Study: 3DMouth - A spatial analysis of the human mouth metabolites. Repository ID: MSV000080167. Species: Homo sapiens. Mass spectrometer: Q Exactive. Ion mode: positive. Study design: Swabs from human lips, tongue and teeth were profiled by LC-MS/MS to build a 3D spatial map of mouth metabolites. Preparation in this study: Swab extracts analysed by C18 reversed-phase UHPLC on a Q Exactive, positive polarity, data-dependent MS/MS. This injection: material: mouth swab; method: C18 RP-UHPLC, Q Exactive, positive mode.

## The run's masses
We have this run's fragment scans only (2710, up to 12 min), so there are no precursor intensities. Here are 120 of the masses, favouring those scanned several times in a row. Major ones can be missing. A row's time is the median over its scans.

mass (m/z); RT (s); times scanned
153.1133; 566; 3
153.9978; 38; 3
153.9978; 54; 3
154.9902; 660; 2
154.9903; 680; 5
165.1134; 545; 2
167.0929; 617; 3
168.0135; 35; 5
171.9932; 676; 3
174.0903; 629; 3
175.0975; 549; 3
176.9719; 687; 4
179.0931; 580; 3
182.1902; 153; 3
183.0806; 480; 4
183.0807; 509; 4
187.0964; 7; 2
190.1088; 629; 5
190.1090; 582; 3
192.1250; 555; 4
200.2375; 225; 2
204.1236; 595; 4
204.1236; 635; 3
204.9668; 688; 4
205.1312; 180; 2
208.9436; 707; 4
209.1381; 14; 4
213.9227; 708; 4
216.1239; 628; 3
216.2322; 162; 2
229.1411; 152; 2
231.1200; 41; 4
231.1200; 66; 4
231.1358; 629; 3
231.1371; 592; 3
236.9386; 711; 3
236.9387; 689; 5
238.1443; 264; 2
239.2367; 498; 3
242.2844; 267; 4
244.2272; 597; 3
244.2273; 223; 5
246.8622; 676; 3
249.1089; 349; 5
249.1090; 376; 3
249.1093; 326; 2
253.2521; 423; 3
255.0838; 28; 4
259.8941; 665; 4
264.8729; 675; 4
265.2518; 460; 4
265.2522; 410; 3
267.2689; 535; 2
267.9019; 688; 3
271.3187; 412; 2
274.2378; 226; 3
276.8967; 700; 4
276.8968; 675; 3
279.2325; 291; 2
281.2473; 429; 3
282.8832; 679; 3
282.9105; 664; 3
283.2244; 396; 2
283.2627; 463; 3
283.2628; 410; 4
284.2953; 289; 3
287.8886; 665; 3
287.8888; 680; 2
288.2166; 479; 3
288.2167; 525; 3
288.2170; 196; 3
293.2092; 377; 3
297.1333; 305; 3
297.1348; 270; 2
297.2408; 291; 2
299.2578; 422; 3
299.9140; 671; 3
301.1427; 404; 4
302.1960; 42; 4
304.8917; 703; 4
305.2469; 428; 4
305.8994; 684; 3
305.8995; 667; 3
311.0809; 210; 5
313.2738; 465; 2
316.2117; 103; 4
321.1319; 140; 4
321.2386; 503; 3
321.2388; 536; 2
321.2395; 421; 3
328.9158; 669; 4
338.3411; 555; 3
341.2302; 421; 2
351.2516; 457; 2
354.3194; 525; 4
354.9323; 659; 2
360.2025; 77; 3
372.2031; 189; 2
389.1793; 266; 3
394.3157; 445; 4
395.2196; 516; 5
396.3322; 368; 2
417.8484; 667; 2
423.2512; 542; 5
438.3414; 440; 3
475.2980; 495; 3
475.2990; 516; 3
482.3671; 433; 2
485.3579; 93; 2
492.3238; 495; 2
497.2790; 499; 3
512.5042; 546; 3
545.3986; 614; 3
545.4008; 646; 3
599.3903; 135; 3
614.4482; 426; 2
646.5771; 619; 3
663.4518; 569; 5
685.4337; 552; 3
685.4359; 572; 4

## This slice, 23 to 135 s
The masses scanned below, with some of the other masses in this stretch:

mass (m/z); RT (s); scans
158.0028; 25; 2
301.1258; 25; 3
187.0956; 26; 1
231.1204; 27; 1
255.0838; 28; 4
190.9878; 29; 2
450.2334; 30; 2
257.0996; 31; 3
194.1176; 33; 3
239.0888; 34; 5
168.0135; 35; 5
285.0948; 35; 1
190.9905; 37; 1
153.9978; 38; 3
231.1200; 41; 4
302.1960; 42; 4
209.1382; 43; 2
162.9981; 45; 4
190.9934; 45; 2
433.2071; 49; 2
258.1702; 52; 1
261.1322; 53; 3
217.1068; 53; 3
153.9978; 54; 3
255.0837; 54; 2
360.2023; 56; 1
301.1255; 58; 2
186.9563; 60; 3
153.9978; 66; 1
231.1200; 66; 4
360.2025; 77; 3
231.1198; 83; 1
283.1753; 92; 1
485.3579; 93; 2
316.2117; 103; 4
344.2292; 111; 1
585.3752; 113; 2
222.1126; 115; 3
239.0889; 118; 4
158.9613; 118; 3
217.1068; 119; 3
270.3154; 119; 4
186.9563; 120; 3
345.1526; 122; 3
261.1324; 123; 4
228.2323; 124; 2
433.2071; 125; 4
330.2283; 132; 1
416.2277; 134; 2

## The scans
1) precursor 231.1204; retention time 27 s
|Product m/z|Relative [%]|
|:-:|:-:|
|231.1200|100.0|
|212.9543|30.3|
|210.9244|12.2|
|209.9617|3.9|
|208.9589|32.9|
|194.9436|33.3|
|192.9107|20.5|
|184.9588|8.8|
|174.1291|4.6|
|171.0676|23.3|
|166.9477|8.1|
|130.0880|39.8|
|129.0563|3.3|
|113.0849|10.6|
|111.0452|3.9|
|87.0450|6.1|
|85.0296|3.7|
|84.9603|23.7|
Ion formula probably C9H20NaO5+. A better scan would help confirm this. Much of the strong signal is not assigned to this ion.

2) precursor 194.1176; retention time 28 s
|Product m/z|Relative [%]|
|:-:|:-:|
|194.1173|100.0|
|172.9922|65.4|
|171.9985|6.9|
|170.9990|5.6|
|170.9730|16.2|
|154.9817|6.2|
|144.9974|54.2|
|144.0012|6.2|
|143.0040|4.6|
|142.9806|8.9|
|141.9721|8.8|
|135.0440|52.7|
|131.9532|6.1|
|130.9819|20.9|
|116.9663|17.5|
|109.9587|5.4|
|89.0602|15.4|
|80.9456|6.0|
Ion formula probably C11H16NO2+. Much of the strong signal is not assigned to this ion.

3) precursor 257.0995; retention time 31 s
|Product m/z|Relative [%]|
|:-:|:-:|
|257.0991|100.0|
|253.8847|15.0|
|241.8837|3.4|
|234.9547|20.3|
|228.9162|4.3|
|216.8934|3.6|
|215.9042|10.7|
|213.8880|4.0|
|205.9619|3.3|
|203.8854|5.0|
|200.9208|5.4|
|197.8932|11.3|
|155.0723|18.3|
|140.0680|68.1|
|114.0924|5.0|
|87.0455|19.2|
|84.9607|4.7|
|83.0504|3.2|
Ion formula probably C10H18NaO6+. This ion alone may not settle the call.

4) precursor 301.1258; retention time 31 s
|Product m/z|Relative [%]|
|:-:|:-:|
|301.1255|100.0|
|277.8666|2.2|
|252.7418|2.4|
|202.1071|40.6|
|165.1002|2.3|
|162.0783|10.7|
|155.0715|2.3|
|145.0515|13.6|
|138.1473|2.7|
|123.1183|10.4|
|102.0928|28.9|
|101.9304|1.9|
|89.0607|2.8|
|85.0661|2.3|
Low-mass fragments fit 123.1183 C9H15+, 89.0607 C4H9O2+.

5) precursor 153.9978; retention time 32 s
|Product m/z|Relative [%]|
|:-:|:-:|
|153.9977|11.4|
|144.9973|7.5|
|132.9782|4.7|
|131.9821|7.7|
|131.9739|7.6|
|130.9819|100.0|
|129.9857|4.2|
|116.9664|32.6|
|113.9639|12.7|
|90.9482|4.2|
Likely inorganic or metal-containing ion. (p = 0.80)

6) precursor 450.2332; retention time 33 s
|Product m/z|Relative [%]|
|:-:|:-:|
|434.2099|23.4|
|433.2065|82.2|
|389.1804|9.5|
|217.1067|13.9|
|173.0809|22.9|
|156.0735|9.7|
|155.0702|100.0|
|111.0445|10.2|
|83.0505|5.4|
Likely 1,4,7,14,17,20-hexaoxacyclohexacosane-8,13,21,26-tetrone, O=C1CCCCC(=O)OCCOCCOC(=O)CCCCC(=O)OCCOCCO1 (C20H32O10, [M+NH4]+). (p = 0.74). Likely class: Carboxylic acids and derivatives.
Structure candidates for C20H32O10 [M+NH4]+, most likely first:
- 1,4,7,14,17,20-hexaoxacyclohexacosane-8,13,21,26-tetrone, O=C1CCCCC(=O)OCCOCCOC(=O)CCCCC(=O)OCCOCCO1, p=0.74
- other, p=0.26
Assigned peaks:
- m/z 83.0505 C5H7O+
- m/z 111.0445 C6H7O2+
- m/z 155.0702 C8H11O3+
- m/z 173.0809 C8H13O4+
- m/z 217.1067 C10H17O5+
- m/z 389.1804 C18H29O9+ (loss of C2H7NO)
- m/z 433.2065 C20H33O10+ (loss of NH3)

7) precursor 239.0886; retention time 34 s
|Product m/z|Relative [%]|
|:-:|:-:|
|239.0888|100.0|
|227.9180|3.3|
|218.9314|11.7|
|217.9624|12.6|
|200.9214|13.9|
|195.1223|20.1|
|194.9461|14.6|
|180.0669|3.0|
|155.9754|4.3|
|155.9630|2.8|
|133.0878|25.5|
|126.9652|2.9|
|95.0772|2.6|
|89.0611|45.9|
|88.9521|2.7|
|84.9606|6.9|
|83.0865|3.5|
Ion formula C10H16NaO5+; adduct and structure open. This ion alone may not settle the call.

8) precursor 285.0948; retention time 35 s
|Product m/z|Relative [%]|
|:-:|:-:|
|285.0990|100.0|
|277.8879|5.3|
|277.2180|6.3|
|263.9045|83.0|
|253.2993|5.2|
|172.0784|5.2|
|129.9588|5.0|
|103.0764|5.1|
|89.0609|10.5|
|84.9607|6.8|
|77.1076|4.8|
Ion formula probably C11H18NaO7+. This ion alone may not settle the call.

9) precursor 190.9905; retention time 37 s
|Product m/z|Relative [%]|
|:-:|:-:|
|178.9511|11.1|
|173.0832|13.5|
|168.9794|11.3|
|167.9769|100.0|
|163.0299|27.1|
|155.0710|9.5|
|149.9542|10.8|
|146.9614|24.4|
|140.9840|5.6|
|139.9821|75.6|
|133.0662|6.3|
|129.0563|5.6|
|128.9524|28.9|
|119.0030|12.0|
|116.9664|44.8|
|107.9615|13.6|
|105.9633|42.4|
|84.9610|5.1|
Likely inorganic or metal-containing ion. (p = 0.80)

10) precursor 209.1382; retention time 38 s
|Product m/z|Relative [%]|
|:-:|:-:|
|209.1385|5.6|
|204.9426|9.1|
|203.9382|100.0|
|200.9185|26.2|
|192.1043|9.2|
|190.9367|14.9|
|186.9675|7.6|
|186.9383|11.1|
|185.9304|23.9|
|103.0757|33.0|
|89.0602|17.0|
Ion formula C9H21O5+; adduct and structure open. Much of the strong signal is not assigned to this ion.

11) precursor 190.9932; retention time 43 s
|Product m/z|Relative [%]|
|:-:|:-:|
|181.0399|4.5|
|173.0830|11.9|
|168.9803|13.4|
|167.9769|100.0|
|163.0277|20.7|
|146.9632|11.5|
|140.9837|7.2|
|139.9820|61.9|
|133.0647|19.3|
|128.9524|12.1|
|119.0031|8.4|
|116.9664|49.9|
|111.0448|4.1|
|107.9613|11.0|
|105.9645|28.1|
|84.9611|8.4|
Likely inorganic or metal-containing ion. (p = 0.80)

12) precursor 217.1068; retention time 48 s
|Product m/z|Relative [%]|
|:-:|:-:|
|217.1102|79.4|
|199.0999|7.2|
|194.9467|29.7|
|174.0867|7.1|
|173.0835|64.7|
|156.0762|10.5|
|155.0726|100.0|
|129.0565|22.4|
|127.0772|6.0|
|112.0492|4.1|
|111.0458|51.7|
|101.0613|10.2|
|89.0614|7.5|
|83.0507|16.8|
Tentatively Lactone G (AA-DEG), O=C1CCCCC(=O)OCCOCCO1 (C10H16O5, [M+H]+). (p = 0.63).
Structure candidates for C10H16O5 [M+H]+, most likely first:
- Lactone G (AA-DEG), O=C1CCCCC(=O)OCCOCCO1, p=0.63
- other, p=0.37
Assigned peaks:
- m/z 83.0507 C5H7O+
- m/z 89.0614 C4H9O2+
- m/z 101.0613 C5H9O2+
- m/z 111.0458 C6H7O2+
- m/z 127.0772 C7H11O2+ (loss of C3H6O3)
- m/z 129.0565 C6H9O3+ (loss of C4H8O2)
- m/z 155.0726 C8H11O3+ (loss of C2H6O2)
- m/z 173.0835 C8H13O4+ (loss of C2H4O)
- m/z 217.1102 precursor

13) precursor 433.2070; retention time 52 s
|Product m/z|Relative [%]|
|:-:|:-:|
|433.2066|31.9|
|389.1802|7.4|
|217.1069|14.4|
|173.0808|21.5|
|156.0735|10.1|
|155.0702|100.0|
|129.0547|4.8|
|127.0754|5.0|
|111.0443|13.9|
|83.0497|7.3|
Tentatively 1,4,7,14,17,20-hexaoxacyclohexacosane-8,13,21,26-tetrone, O=C1CCCCC(=O)OCCOCCOC(=O)CCCCC(=O)OCCOCCO1 (C20H32O10, [M+H]+). (p = 0.67). Likely class: Carboxylic acids and derivatives.
Structure candidates for C20H32O10 [M+H]+, most likely first:
- 1,4,7,14,17,20-hexaoxacyclohexacosane-8,13,21,26-tetrone, O=C1CCCCC(=O)OCCOCCOC(=O)CCCCC(=O)OCCOCCO1, p=0.67
- other, p=0.33
Assigned peaks:
- m/z 83.0497 C5H7O+
- m/z 111.0443 C6H7O2+
- m/z 127.0754 C7H11O2+
- m/z 129.0547 C6H9O3+
- m/z 155.0702 C8H11O3+
- m/z 173.0808 C8H13O4+
- m/z 217.1069 C10H17O5+
- m/z 389.1802 C18H29O9+ (loss of C2H4O)
- m/z 433.2066 precursor

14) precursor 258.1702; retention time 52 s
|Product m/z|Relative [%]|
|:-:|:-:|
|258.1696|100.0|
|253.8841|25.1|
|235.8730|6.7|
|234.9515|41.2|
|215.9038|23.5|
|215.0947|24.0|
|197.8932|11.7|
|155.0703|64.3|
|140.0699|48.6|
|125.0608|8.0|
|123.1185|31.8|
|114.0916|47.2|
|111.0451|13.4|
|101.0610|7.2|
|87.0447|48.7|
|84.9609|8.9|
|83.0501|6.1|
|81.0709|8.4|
Ion formula probably C13H24NO4+. A better scan would help confirm this. (p = 0.70).
Structure candidates for C13H23NO4 [M+H]+, most likely first:
- 4-oxo-4-(2,2,6,6-tetramethylpiperidin-4-yl)oxybutanoic acid, CC1(C)CC(OC(=O)CCC(=O)O)CC(C)(C)N1, p=0.11
- other, p=0.89
Assigned peaks:
- m/z 81.0709 C6H9+
- m/z 83.0501 C5H7O+
- m/z 87.0447 C4H7O2+
- m/z 101.0610 C5H9O2+
- m/z 111.0451 C6H7O2+
- m/z 114.0916 C6H12NO+
- m/z 123.1185 C9H15+
- m/z 125.0608 C7H9O2+
- m/z 140.0699 C7H10NO2+
- m/z 155.0703 C8H11O3+
- m/z 258.1696 precursor

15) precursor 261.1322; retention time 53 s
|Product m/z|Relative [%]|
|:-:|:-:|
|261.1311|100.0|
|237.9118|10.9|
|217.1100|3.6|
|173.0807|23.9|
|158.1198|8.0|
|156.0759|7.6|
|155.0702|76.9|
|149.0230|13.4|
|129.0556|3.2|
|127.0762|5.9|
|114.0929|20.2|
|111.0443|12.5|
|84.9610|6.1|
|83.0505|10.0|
Probably not a sample metabolite as such: magnesium adduct ion, MgC12H19N3O2+. (p = 0.65)

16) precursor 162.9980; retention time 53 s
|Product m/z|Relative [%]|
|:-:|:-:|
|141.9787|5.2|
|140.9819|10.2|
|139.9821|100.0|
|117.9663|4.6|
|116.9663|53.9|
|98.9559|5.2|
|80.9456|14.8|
Likely inorganic or metal-containing ion. (p = 0.80)

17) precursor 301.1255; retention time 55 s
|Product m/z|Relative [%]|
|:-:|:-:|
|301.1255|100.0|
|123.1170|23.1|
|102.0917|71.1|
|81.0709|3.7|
Likely formula C13H18N4O3 ([M+Na]+, ion C13H18N4NaO3+). This ion alone may not settle the call. (p = 0.76).
Assigned peaks:
- m/z 81.0709 C6H9+
- m/z 102.0917 C5H12NO+
- m/z 123.1170 C9H15+
- m/z 301.1255 precursor

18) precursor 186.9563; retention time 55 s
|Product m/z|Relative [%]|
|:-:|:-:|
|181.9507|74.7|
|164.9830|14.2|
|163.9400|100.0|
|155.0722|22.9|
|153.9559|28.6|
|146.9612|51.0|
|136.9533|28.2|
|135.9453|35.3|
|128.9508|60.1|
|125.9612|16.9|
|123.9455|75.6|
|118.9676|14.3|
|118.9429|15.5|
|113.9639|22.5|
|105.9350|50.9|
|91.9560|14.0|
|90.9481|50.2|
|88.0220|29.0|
Likely inorganic or metal-containing ion. (p = 0.80)

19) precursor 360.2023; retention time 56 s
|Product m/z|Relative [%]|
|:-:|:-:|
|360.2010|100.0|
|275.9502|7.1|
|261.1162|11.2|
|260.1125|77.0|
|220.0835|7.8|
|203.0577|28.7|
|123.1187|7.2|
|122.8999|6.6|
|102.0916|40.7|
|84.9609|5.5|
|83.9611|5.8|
Ion formula probably C17H30NO7+. A better scan would help confirm this. (p = 0.81).
Assigned peaks:
- m/z 102.0916 C5H12NO+
- m/z 123.1187 C9H15+
- m/z 203.0577 C8H11O6+
- m/z 220.0835 C8H14NO6+
- m/z 260.1125 C11H18NO6+
- m/z 360.2010 precursor

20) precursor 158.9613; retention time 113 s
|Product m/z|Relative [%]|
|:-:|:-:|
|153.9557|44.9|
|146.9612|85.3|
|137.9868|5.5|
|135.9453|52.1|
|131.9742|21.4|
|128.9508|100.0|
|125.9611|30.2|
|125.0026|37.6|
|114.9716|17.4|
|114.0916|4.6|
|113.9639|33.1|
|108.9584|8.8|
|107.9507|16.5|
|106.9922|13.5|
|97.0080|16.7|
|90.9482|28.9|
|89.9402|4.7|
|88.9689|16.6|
Likely salt cluster ion. (p = 0.80)

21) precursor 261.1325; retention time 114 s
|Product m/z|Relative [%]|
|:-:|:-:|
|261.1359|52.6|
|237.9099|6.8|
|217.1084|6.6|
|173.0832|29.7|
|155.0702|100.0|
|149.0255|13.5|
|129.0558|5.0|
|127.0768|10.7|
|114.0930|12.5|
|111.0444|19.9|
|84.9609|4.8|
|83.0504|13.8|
Probably not a sample metabolite as such: magnesium adduct ion, MgC12H19N3O2+. (p = 0.65)

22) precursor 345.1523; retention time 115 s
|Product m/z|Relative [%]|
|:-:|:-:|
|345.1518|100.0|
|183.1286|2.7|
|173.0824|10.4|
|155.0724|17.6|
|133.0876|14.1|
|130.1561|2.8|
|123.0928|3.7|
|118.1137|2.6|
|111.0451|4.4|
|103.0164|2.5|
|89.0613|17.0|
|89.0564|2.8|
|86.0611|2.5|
Ion formula probably C14H26NaO8+. This ion alone may not settle the call. (p = 0.87).
Assigned peaks:
- m/z 89.0613 C4H9O2+
- m/z 111.0451 C6H7O2+
- m/z 133.0876 C6H13O3+
- m/z 155.0724 C8H11O3+
- m/z 173.0824 C8H13O4+
- m/z 345.1518 precursor

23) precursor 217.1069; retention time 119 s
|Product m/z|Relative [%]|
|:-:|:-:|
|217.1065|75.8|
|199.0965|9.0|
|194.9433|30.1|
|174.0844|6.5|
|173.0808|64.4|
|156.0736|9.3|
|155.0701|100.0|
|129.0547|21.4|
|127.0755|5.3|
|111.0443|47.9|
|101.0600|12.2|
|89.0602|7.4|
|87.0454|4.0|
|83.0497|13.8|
Ion formula probably C10H17O5+. (p = 0.86).
Assigned peaks:
- m/z 83.0497 C5H7O+
- m/z 87.0454 C4H7O2+
- m/z 89.0602 C4H9O2+
- m/z 101.0600 C5H9O2+
- m/z 111.0443 C6H7O2+
- m/z 127.0755 C7H11O2+ (loss of C3H6O3)
- m/z 129.0547 C6H9O3+ (loss of C4H8O2)
- m/z 155.0701 C8H11O3+ (loss of C2H6O2)
- m/z 173.0808 C8H13O4+ (loss of C2H4O)
- m/z 199.0965 C10H15O4+ (loss of H2O)
- m/z 217.1065 precursor

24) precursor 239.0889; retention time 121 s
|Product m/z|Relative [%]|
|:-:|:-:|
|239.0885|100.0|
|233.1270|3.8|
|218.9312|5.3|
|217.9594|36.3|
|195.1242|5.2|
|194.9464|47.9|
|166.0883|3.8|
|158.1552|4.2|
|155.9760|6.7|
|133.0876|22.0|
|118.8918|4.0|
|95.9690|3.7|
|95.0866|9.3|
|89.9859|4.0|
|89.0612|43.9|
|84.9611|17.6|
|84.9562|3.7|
Ion formula probably C10H16NaO5+. This ion alone may not settle the call.

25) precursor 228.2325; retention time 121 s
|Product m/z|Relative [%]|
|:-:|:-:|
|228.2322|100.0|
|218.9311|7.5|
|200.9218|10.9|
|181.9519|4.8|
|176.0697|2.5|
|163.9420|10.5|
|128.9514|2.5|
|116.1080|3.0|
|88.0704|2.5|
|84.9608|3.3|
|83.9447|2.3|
Likely inorganic or metal-containing ion. (p = 0.80)

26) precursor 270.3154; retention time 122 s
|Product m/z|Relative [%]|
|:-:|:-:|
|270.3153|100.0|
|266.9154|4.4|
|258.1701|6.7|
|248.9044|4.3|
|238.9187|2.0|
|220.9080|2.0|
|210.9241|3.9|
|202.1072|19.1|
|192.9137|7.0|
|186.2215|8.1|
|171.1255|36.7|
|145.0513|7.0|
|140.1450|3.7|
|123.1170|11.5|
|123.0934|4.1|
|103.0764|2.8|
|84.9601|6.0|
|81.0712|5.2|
Ion formula probably C18H40N+. A better scan would help confirm this.

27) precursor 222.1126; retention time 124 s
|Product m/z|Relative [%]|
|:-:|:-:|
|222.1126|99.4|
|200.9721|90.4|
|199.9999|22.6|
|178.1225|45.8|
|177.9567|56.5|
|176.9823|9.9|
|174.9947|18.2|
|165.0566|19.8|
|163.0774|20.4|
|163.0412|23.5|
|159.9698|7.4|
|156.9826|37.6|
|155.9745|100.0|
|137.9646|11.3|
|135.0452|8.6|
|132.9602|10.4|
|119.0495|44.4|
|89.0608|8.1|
Ion formula C12H16NO3+; adduct and structure open. Much of the strong signal is not assigned to this ion.

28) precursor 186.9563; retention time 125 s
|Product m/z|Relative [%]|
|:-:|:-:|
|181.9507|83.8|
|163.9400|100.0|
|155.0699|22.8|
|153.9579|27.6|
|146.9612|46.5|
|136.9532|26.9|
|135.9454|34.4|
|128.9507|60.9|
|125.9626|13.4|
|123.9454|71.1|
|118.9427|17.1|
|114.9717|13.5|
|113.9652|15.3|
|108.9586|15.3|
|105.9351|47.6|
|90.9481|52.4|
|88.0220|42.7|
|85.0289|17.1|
Likely inorganic or metal-containing ion. (p = 0.80)

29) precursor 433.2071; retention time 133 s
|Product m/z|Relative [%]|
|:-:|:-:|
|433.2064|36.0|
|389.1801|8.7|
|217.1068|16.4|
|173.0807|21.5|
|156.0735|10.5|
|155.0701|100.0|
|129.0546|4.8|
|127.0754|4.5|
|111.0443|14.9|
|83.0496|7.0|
Tentatively 1,4,7,14,17,20-hexaoxacyclohexacosane-8,13,21,26-tetrone, O=C1CCCCC(=O)OCCOCCOC(=O)CCCCC(=O)OCCOCCO1 (C20H32O10, [M+H]+). (p = 0.67). Likely class: Carboxylic acids and derivatives.
Structure candidates for C20H32O10 [M+H]+, most likely first:
- 1,4,7,14,17,20-hexaoxacyclohexacosane-8,13,21,26-tetrone, O=C1CCCCC(=O)OCCOCCOC(=O)CCCCC(=O)OCCOCCO1, p=0.67
- other, p=0.33
Assigned peaks:
- m/z 83.0496 C5H7O+
- m/z 111.0443 C6H7O2+
- m/z 127.0754 C7H11O2+
- m/z 129.0546 C6H9O3+
- m/z 155.0701 C8H11O3+
- m/z 173.0807 C8H13O4+
- m/z 217.1068 C10H17O5+
- m/z 389.1801 C18H29O9+ (loss of C2H4O)
- m/z 433.2064 precursor

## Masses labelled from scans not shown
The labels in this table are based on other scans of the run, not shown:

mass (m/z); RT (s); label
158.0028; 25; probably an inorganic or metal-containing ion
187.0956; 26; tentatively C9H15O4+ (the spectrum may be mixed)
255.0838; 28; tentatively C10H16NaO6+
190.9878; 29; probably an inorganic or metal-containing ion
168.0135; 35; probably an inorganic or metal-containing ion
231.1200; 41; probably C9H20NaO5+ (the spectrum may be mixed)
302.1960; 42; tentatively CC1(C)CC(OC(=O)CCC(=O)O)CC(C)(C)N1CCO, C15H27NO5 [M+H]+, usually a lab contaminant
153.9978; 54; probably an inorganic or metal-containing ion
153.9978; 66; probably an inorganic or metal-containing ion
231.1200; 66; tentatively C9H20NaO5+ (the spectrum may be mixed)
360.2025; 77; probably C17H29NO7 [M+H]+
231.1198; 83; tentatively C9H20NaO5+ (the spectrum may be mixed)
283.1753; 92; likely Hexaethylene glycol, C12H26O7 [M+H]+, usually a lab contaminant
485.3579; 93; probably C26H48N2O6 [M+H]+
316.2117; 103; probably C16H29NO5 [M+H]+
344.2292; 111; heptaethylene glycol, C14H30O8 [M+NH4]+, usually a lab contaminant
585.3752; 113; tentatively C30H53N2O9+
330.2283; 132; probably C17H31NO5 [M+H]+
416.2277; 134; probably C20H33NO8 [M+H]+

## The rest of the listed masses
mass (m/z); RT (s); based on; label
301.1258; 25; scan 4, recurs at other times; unassigned (perhaps background, or a peak's tail)
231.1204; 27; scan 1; tentatively C9H20NaO5+ (the spectrum may be mixed)
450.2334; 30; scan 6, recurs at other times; likely 1,4,7,14,17,20-hexaoxacyclohexacosane-8,13,21,26-tetrone, C20H32O10 [M+NH4]+, usually a lab contaminant (perhaps background, or a peak's tail)
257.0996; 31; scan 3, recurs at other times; tentatively C10H18NaO6+ (perhaps background, or a peak's tail)
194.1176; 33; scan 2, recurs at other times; tentatively C11H16NO2+ (the spectrum may be mixed) (perhaps background, or a peak's tail)
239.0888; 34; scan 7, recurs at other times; probably C10H16NaO5+ (perhaps background, or a peak's tail)
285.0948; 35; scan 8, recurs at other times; tentatively C11H18NaO7+ (perhaps background, or a peak's tail)
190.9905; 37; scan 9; probably an inorganic or metal-containing ion
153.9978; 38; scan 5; probably an inorganic or metal-containing ion
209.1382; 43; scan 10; probably C9H21O5+ (the spectrum may be mixed)
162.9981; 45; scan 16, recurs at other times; probably an inorganic or metal-containing ion (perhaps background, or a peak's tail)
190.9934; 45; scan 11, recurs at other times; probably an inorganic or metal-containing ion (perhaps background, or a peak's tail)
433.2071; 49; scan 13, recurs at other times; tentatively 1,4,7,14,17,20-hexaoxacyclohexacosane-8,13,21,26-tetrone, C20H32O10 [M+H]+, usually a lab contaminant (perhaps background, or a peak's tail)
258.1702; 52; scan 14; tentatively C13H24NO4+
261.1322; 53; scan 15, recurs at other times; probably a magnesium adduct ion (perhaps background, or a peak's tail)
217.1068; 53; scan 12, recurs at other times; tentatively Lactone G (AA-DEG), C10H16O5 [M+H]+, usually a lab contaminant (perhaps background, or a peak's tail)
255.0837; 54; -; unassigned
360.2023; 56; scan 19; tentatively C17H30NO7+
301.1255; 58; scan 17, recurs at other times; probably C13H18N4O3 [M+Na]+ (perhaps background, or a peak's tail)
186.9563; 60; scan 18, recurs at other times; probably an inorganic or metal-containing ion (perhaps background, or a peak's tail)
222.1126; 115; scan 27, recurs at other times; probably C12H16NO3+ (the spectrum may be mixed) (perhaps background, or a peak's tail)
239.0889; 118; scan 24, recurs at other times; tentatively C10H16NaO5+ (perhaps background, or a peak's tail)
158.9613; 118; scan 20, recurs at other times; probably a salt cluster ion (perhaps background, or a peak's tail)
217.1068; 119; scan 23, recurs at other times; tentatively C10H17O5+ (perhaps background, or a peak's tail)
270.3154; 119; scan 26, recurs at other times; tentatively C18H40N+ (perhaps background, or a peak's tail)
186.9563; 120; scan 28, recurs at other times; probably an inorganic or metal-containing ion (perhaps background, or a peak's tail)
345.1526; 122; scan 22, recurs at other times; tentatively C14H26NaO8+ (perhaps background, or a peak's tail)
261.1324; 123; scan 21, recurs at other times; probably a magnesium adduct ion (perhaps background, or a peak's tail)
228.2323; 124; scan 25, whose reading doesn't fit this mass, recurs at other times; unassigned (perhaps background, or a peak's tail)
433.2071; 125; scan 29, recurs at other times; tentatively 1,4,7,14,17,20-hexaoxacyclohexacosane-8,13,21,26-tetrone, C20H32O10 [M+H]+, usually a lab contaminant (perhaps background, or a peak's tail)